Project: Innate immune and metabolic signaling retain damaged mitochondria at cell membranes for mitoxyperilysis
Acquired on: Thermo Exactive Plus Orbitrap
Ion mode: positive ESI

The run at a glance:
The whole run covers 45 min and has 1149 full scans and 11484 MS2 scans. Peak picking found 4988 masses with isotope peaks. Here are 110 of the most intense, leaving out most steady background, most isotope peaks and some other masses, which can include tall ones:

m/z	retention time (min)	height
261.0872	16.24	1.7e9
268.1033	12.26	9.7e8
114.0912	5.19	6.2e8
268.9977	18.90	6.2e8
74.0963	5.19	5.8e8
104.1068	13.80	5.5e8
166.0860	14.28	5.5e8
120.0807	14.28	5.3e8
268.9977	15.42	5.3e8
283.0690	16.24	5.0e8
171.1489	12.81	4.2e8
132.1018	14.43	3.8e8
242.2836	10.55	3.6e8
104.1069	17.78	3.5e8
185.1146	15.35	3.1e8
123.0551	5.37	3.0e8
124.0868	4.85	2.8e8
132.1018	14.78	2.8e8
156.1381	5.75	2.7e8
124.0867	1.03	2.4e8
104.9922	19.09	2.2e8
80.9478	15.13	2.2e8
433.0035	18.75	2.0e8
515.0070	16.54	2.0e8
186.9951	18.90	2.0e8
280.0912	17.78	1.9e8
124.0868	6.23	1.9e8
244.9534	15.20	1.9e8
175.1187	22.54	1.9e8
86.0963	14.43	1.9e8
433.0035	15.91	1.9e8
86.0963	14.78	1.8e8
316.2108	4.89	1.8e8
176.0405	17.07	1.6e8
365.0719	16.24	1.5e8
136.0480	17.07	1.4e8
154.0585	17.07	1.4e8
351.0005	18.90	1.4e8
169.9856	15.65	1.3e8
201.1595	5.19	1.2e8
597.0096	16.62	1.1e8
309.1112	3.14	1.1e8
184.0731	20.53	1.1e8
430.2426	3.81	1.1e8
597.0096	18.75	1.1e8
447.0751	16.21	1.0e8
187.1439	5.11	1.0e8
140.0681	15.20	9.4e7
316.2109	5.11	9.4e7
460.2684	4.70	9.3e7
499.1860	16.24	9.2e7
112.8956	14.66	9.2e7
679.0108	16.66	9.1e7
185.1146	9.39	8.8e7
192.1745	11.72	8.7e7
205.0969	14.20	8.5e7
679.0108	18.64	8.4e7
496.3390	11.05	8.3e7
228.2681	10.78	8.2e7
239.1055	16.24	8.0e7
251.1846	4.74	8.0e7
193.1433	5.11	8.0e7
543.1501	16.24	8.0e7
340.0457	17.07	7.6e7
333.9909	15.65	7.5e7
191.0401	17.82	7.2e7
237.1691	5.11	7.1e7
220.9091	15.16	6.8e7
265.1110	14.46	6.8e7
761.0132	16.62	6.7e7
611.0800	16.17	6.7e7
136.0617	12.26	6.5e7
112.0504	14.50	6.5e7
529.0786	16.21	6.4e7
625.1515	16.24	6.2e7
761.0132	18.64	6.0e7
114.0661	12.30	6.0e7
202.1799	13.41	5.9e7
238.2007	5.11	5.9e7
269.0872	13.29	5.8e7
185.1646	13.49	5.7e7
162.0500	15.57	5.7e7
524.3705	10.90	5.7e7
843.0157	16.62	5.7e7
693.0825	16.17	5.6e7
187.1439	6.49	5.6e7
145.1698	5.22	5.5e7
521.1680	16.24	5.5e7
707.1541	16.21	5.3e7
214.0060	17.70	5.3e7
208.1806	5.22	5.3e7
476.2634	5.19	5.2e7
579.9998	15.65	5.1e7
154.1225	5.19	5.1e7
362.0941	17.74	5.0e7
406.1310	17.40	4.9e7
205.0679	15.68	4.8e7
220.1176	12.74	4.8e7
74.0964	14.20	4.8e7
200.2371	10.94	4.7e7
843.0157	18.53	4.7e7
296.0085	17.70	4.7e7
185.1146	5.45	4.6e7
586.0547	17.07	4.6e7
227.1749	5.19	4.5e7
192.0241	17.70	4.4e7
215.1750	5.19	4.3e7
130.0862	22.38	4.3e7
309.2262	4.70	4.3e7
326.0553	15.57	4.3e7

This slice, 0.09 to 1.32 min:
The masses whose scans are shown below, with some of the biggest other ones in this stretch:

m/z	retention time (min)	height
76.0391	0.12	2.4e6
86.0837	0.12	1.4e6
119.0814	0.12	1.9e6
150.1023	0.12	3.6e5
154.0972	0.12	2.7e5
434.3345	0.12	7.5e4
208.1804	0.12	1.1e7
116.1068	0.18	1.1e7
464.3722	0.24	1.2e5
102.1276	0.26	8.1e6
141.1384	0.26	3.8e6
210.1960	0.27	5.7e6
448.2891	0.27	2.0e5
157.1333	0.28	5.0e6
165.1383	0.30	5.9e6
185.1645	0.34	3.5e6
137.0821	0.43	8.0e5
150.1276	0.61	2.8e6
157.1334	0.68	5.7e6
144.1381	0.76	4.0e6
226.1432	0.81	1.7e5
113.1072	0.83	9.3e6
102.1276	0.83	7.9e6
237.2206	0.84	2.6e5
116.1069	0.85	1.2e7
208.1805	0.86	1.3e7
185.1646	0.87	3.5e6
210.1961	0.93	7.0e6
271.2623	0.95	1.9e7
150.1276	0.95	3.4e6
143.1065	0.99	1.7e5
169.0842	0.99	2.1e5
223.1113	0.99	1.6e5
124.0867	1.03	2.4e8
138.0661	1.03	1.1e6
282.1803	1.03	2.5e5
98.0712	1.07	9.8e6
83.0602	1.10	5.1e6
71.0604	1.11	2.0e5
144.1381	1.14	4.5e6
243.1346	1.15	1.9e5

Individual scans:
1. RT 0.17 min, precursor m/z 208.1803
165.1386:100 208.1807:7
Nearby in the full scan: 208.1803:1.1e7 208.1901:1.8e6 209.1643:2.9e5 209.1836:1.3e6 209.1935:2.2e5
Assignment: Ion formula C12H22N3+; adduct and structure open. (p = 0.92).
Assigned peaks: 165.1386 C10H17N2+ (C2H5N lost); 208.1807 C12H22N3+ precursor

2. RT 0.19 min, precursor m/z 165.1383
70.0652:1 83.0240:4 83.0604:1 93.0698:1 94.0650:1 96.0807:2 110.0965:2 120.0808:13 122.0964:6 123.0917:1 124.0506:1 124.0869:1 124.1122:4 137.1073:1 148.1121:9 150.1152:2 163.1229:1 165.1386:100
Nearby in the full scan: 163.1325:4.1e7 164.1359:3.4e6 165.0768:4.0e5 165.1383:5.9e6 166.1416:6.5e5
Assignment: Ion formula C10H17N2+; adduct and structure open. (p = 0.99).
Assigned peaks: 70.0652 C4H8N+ (C6H9N lost); 83.0604 C4H7N2+ (C6H10 lost); 93.0698 C7H9+ (C3H8N2 lost); 94.0650 C6H8N+ (C4H9N lost); 96.0807 C6H10N+ (C4H7N lost); 110.0965 C7H12N+ (C3H5N lost); 120.0808 C8H10N+ (C2H7N lost); 122.0964 C8H12N+ (C2H5N lost); 123.0917 C7H11N2+ (C3H6 lost); 124.1122 C8H14N+ (C2H3N lost); 137.1073 C8H13N2+ (C2H4 lost); 148.1121 C10H14N+ (NH3 lost); 165.1386 C10H17N2+ precursor

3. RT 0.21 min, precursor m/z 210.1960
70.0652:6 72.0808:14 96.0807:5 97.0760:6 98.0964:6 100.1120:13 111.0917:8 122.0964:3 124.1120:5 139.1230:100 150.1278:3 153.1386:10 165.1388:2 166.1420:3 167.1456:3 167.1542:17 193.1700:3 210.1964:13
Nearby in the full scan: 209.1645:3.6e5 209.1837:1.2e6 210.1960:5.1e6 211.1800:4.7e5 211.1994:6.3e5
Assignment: Ion formula C12H24N3+; adduct and structure open. (p = 0.98).
Assigned peaks: 70.0652 C4H8N+; 72.0808 C4H10N+; 96.0807 C6H10N+; 97.0760 C5H9N2+; 98.0964 C6H12N+; 100.1120 C6H14N+; 111.0917 C6H11N2+ (C6H13N lost); 124.1120 C8H14N+ (C4H10N2 lost); 139.1230 C8H15N2+ (C4H9N lost); 153.1386 C9H17N2+ (C3H7N lost); 167.1542 C10H19N2+ (C2H5N lost); 210.1964 C12H24N3+ precursor

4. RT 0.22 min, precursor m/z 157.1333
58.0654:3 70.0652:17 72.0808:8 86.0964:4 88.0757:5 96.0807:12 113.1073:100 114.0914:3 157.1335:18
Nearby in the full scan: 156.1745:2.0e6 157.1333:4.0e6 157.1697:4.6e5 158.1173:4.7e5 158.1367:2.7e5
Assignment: C8H17N2O+; most likely C8H16N2O as [M+H]+. No structure assigned. (p = 0.87).
Assigned peaks: 70.0652 C4H8N+ (C4H9NO lost); 72.0808 C4H10N+ (C4H7NO lost); 88.0757 C4H10NO+ (C4H7N lost); 96.0807 C6H10N+ (C2H7NO lost); 113.1073 C6H13N2+ (C2H4O lost); 157.1335 C8H17N2O+ precursor

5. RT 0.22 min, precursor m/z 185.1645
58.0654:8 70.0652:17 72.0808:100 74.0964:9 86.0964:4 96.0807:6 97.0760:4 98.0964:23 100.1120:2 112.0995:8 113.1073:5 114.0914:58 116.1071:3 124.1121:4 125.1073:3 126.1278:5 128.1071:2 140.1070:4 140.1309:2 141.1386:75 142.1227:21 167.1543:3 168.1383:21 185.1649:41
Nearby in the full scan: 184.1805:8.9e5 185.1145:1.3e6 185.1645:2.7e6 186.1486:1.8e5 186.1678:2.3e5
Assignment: Ion formula C10H21N2O+; adduct and structure open. (p = 0.95).
Assigned peaks: 58.0654 C3H8N+; 70.0652 C4H8N+; 72.0808 C4H10N+; 74.0964 C4H12N+; 86.0964 C5H12N+ (C5H9NO lost); 96.0807 C6H10N+ (C4H11NO lost); 97.0760 C5H9N2+ (C5H12O lost); 98.0964 C6H12N+ (C4H9NO lost); 113.1073 C6H13N2+ (C4H8O lost); 114.0914 C6H12NO+ (C4H9N lost); 124.1121 C8H14N+ (C2H7NO lost); 126.1278 C8H16N+ (C2H5NO lost); 140.1070 C8H14NO+ (C2H7N lost); 141.1386 C8H17N2+ (C2H4O lost); 142.1227 C8H16NO+ (C2H5N lost); 168.1383 C10H18NO+ (NH3 lost); 185.1649 C10H21N2O+ precursor

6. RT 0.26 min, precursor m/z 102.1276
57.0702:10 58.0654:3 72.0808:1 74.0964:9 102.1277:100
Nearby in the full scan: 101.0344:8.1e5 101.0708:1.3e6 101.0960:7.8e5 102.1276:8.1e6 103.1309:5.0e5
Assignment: C6H16N+; most likely C6H15N as [M+H]+. No structure assigned. (p = 0.92). Class: Organonitrogen compounds.
Candidates for C6H15N [M+H]+, with the chance of each: Triethylamine, CCN(CC)CC: 0.46; N,N-dimethylbutylamine, CCCCN(C)C: 0.10; something else: 0.44
Assigned peaks: 57.0702 C4H9+ (C2H7N lost); 58.0654 C3H8N+ (C3H8 lost); 72.0808 C4H10N+ (C2H6 lost); 74.0964 C4H12N+ (C2H4 lost); 102.1277 C6H16N+ precursor

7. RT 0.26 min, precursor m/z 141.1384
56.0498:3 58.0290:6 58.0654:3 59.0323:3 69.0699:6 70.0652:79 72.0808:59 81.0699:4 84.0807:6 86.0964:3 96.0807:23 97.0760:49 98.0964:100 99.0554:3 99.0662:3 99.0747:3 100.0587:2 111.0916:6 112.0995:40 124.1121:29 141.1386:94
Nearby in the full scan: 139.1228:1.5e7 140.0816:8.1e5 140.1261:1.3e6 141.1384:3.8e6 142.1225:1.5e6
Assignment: Ion formula C8H17N2+; adduct and structure open. (p = 1.00).
Assigned peaks: 69.0699 C5H9+ (C3H8N2 lost); 70.0652 C4H8N+ (C4H9N lost); 72.0808 C4H10N+ (C4H7N lost); 84.0807 C5H10N+ (C3H7N lost); 96.0807 C6H10N+ (C2H7N lost); 97.0760 C5H9N2+ (C3H8 lost); 98.0964 C6H12N+ (C2H5N lost); 111.0916 C6H11N2+ (C2H6 lost); 124.1121 C8H14N+ (NH3 lost); 141.1386 C8H17N2+ precursor

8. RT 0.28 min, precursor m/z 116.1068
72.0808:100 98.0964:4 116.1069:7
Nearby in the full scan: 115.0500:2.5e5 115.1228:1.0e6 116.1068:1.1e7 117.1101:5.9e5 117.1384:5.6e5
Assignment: Ion formula C6H14NO+; adduct and structure open. (p = 1.00).
Assigned peaks: 72.0808 C4H10N+ (C2H4O lost); 116.1069 C6H14NO+ precursor

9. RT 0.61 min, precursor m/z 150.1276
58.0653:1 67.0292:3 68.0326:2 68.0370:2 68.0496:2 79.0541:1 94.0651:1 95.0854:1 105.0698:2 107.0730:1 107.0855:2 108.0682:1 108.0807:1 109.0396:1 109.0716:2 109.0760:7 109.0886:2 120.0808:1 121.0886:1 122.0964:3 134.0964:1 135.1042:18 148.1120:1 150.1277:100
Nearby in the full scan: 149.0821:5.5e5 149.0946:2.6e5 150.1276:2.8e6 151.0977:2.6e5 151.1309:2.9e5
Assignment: Ion formula C10H16N+; adduct and structure open. (p = 0.96).
Assigned peaks: 68.0496 C4H6N+ (C6H10 lost); 94.0651 C6H8N+ (C4H8 lost); 105.0698 C8H9+ (C2H7N lost); 107.0855 C8H11+ (C2H5N lost); 108.0807 C7H10N+ (C3H6 lost); 122.0964 C8H12N+ (C2H4 lost); 134.0964 C9H12N+ (CH4 lost); 135.1042 C9H13N+•; 150.1277 C10H16N+ precursor

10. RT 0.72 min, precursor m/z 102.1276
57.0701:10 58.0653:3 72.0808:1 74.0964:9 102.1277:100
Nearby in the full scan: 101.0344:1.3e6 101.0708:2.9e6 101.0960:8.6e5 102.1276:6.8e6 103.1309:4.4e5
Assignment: C6H16N+; most likely C6H15N as [M+H]+. No structure assigned. (p = 0.92). Class: Organonitrogen compounds.
Candidates for C6H15N [M+H]+, with the chance of each: Triethylamine, CCN(CC)CC: 0.46; N,N-dimethylbutylamine, CCCCN(C)C: 0.10; something else: 0.44
Assigned peaks: 57.0701 C4H9+ (C2H7N lost); 58.0653 C3H8N+ (C3H8 lost); 72.0808 C4H10N+ (C2H6 lost); 74.0964 C4H12N+ (C2H4 lost); 102.1277 C6H16N+ precursor

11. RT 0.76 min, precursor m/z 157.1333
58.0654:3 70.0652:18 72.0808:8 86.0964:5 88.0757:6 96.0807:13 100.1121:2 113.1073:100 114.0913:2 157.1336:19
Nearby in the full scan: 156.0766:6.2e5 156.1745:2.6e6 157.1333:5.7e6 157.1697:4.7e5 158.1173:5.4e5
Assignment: C8H17N2O+; most likely C8H16N2O as [M+H]+. No structure assigned. (p = 0.87).
Assigned peaks: 70.0652 C4H8N+ (C4H9NO lost); 72.0808 C4H10N+ (C4H7NO lost); 86.0964 C5H12N+ (C3H5NO lost); 88.0757 C4H10NO+ (C4H7N lost); 96.0807 C6H10N+ (C2H7NO lost); 113.1073 C6H13N2+ (C2H4O lost); 157.1336 C8H17N2O+ precursor

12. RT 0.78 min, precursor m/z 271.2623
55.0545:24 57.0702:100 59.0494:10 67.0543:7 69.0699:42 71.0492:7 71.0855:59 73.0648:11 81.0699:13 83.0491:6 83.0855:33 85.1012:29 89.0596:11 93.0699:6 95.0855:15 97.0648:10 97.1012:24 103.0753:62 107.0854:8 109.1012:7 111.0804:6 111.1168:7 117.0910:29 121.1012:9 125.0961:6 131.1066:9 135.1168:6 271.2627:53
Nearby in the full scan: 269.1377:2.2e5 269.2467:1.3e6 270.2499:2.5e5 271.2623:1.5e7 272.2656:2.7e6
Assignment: C17H35O2+; most likely C17H34O2 as [M+H]+. No structure assigned. (p = 0.99). Class: Fatty Acyls.
Candidates for C17H34O2 [M+H]+, with the chance of each: Methyl hexadecanoate, CCCCCCCCCCCCCCCC(=O)OC: 0.19; something else: 0.81
Assigned peaks: 55.0545 C4H7+; 57.0702 C4H9+; 59.0494 C3H7O+; 67.0543 C5H7+; 69.0699 C5H9+; 71.0492 C4H7O+; 71.0855 C5H11+; 73.0648 C4H9O+; 81.0699 C6H9+; 83.0491 C5H7O+; 83.0855 C6H11+; 85.1012 C6H13+; 93.0699 C7H9+; 95.0855 C7H11+; 97.0648 C6H9O+; 97.1012 C7H13+; 103.0753 C5H11O2+; 107.0854 C8H11+; 109.1012 C8H13+; 111.0804 C7H11O+; 111.1168 C8H15+; 117.0910 C6H13O2+; 121.1012 C9H13+; 125.0961 C8H13O+; 131.1066 C7H15O2+; 135.1168 C10H15+; 271.2627 C17H35O2+ precursor

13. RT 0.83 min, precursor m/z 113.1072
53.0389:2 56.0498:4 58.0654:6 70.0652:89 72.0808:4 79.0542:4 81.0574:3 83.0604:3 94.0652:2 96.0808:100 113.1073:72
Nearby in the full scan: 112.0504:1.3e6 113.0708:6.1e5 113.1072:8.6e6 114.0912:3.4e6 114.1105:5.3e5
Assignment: C6H13N2+; most likely C6H12N2 as [M+H]+. No structure assigned. (p = 0.96).
Assigned peaks: 56.0498 C3H6N+ (C3H7N lost); 58.0654 C3H8N+ (C3H5N lost); 70.0652 C4H8N+ (C2H5N lost); 96.0808 C6H10N+ (NH3 lost); 113.1073 C6H13N2+ precursor

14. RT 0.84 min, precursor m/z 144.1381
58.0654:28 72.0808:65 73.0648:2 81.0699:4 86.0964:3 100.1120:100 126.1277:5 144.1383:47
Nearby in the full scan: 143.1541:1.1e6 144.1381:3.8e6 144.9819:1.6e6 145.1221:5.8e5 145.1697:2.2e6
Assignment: C8H18NO+; most likely C8H17NO as [M+H]+. No structure assigned. (p = 0.93).
Candidates for C8H17NO [M+H]+, with the chance of each: 3-(diethylamino)butan-2-one, CCN(CC)C(C)C(C)=O: 0.17; 2-ethenoxy-N,N-diethylethanamine, C=COCCN(CC)CC: 0.03; something else: 0.80
Assigned peaks: 58.0654 C3H8N+ (C5H10O lost); 72.0808 C4H10N+ (C4H8O lost); 100.1120 C6H14N+ (C2H4O lost); 126.1277 C8H16N+ (H2O lost); 144.1383 C8H18NO+ precursor

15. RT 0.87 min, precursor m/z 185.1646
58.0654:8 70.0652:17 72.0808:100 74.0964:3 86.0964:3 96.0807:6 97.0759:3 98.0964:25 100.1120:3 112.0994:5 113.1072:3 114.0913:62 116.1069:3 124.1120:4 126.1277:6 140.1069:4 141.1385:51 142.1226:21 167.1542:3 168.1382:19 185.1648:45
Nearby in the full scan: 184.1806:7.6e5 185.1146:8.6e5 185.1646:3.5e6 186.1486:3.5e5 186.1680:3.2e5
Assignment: Ion formula C10H21N2O+; adduct and structure open. (p = 0.95).
Assigned peaks: 58.0654 C3H8N+; 70.0652 C4H8N+; 72.0808 C4H10N+; 96.0807 C6H10N+ (C4H11NO lost); 98.0964 C6H12N+ (C4H9NO lost); 114.0913 C6H12NO+ (C4H9N lost); 124.1120 C8H14N+ (C2H7NO lost); 126.1277 C8H16N+ (C2H5NO lost); 141.1385 C8H17N2+ (C2H4O lost); 142.1226 C8H16NO+ (C2H5N lost); 168.1382 C10H18NO+ (NH3 lost); 185.1648 C10H21N2O+ precursor

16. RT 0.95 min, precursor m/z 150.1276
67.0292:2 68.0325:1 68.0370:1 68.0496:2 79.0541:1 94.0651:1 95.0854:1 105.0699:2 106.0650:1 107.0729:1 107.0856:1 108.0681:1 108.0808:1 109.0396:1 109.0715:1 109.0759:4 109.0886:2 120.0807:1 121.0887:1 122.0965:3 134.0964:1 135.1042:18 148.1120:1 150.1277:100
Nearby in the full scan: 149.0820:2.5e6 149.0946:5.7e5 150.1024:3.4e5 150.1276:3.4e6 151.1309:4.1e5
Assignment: Ion formula C10H16N+; adduct and structure open. (p = 0.96).
Assigned peaks: 68.0496 C4H6N+ (C6H10 lost); 79.0541 C6H7+ (C4H9N lost); 94.0651 C6H8N+ (C4H8 lost); 105.0699 C8H9+ (C2H7N lost); 107.0856 C8H11+ (C2H5N lost); 108.0808 C7H10N+ (C3H6 lost); 122.0965 C8H12N+ (C2H4 lost); 134.0964 C9H12N+ (CH4 lost); 135.1042 C9H13N+•; 150.1277 C10H16N+ precursor

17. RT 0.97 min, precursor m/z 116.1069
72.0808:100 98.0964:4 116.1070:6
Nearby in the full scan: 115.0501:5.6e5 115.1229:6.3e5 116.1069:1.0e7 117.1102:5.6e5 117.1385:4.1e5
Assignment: Ion formula C6H14NO+; adduct and structure open. (p = 1.00).
Assigned peaks: 72.0808 C4H10N+ (C2H4O lost); 116.1070 C6H14NO+ precursor

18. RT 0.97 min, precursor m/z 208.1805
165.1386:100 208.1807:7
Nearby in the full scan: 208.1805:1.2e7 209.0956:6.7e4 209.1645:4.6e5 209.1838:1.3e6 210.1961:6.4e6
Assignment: Ion formula C12H22N3+; adduct and structure open. (p = 0.92).
Assigned peaks: 165.1386 C10H17N2+ (C2H5N lost); 208.1807 C12H22N3+ precursor

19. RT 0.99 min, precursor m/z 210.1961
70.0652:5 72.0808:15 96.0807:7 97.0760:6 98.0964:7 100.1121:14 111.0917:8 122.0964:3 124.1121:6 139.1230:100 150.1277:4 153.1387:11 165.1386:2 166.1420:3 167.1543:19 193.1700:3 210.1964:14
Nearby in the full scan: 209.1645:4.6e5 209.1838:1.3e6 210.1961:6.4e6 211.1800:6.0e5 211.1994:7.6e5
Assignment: Ion formula C12H24N3+; adduct and structure open. (p = 0.98).
Assigned peaks: 70.0652 C4H8N+; 72.0808 C4H10N+; 96.0807 C6H10N+; 97.0760 C5H9N2+; 98.0964 C6H12N+; 100.1121 C6H14N+; 111.0917 C6H11N2+ (C6H13N lost); 124.1121 C8H14N+ (C4H10N2 lost); 139.1230 C8H15N2+ (C4H9N lost); 150.1277 C10H16N+ (C2H8N2 lost); 153.1387 C9H17N2+ (C3H7N lost); 167.1543 C10H19N2+ (C2H5N lost); 210.1964 C12H24N3+ precursor

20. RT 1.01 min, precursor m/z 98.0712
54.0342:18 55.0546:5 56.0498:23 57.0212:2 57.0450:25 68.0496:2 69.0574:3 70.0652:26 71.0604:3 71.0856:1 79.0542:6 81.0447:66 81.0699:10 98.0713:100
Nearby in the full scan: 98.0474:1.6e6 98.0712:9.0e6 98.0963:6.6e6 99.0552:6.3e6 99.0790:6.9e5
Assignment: Ion formula C4H8N3+; adduct and structure open. (p = 1.00).
Assigned peaks: 54.0342 C3H4N+ (CH4N2 lost); 56.0498 C3H6N+ (CH2N2 lost); 57.0450 C2H5N2+ (C2H3N lost); 71.0604 C3H7N2+ (HCN lost); 81.0447 C4H5N2+ (NH3 lost); 98.0713 C4H8N3+ precursor

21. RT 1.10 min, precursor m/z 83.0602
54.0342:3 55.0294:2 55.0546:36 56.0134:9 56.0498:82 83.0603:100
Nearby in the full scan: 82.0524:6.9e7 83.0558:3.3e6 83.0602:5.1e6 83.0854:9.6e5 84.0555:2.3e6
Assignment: C4H7N2+; most likely C4H6N2 as [M+H]+. No structure assigned. (p = 0.93).
Candidates for C4H6N2 [M+H]+, with the chance of each: Fomepizole, Cc1cn[nH]c1: 0.19; 4-methylimidazole, Cc1cnc[nH]1: 0.05; N-methylpyrazole, Cn1cccn1: 0.04; 5-methyl-1H-pyrazole, Cc1ccn[nH]1: 0.03; 1-Methylimidazole, Cn1ccnc1: 0.03; something else: 0.66
Assigned peaks: 56.0498 C3H6N+ (HCN lost); 83.0603 C4H7N2+ precursor

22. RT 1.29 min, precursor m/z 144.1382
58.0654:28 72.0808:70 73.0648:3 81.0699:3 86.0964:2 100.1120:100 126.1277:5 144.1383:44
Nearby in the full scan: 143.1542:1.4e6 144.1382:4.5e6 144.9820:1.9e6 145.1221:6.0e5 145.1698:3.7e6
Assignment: C8H18NO+; most likely C8H17NO as [M+H]+. No structure assigned. (p = 0.93).
Candidates for C8H17NO [M+H]+, with the chance of each: 3-(diethylamino)butan-2-one, CCN(CC)C(C)C(C)=O: 0.17; 2-ethenoxy-N,N-diethylethanamine, C=COCCN(CC)CC: 0.03; something else: 0.80
Assigned peaks: 58.0654 C3H8N+ (C5H10O lost); 72.0808 C4H10N+ (C4H8O lost); 100.1120 C6H14N+ (C2H4O lost); 126.1277 C8H16N+ (H2O lost); 144.1383 C8H18NO+ precursor

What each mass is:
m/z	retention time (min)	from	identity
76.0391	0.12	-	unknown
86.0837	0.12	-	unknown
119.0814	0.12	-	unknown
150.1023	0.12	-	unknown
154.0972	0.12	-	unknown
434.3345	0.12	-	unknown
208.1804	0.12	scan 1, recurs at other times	C12H22N3+ (perhaps background, or a peak's tail)
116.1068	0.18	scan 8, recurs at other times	C6H14NO+ (perhaps background, or a peak's tail)
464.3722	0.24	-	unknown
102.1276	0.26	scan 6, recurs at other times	probably C6H15N [M+H]+ (perhaps background, or a peak's tail)
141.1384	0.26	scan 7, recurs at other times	C8H17N2+ (perhaps background, or a peak's tail)
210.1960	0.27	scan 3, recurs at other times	C12H24N3+ (perhaps background, or a peak's tail)
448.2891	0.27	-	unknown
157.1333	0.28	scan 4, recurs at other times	probably C8H16N2O [M+H]+ (perhaps background, or a peak's tail)
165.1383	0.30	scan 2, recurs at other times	C10H17N2+ (perhaps background, or a peak's tail)
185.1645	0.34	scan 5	C10H21N2O+
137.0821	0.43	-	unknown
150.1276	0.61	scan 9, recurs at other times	C10H16N+ (perhaps background, or a peak's tail)
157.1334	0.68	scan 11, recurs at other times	probably C8H16N2O [M+H]+ (perhaps background, or a peak's tail)
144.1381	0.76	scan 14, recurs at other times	probably C8H17NO [M+H]+ (perhaps background, or a peak's tail)
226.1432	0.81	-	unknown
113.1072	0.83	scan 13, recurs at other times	probably C6H12N2 [M+H]+ (perhaps background, or a peak's tail)
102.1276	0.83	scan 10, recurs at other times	probably C6H15N [M+H]+ (perhaps background, or a peak's tail)
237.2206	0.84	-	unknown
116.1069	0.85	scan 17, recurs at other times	C6H14NO+ (perhaps background, or a peak's tail)
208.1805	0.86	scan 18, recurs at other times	C12H22N3+ (perhaps background, or a peak's tail)
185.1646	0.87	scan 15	C10H21N2O+
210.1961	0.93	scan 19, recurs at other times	C12H24N3+ (perhaps background, or a peak's tail)
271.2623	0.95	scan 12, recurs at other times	probably C17H34O2 [M+H]+ (perhaps background, or a peak's tail)
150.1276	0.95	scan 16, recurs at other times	C10H16N+ (perhaps background, or a peak's tail)
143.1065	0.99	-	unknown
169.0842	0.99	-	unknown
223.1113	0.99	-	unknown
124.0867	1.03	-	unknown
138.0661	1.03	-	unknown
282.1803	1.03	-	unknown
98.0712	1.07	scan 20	C4H8N3+
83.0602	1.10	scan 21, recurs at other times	probably C4H6N2 [M+H]+ (perhaps background, or a peak's tail)
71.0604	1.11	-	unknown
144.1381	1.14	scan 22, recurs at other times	probably C8H17NO [M+H]+ (perhaps background, or a peak's tail)
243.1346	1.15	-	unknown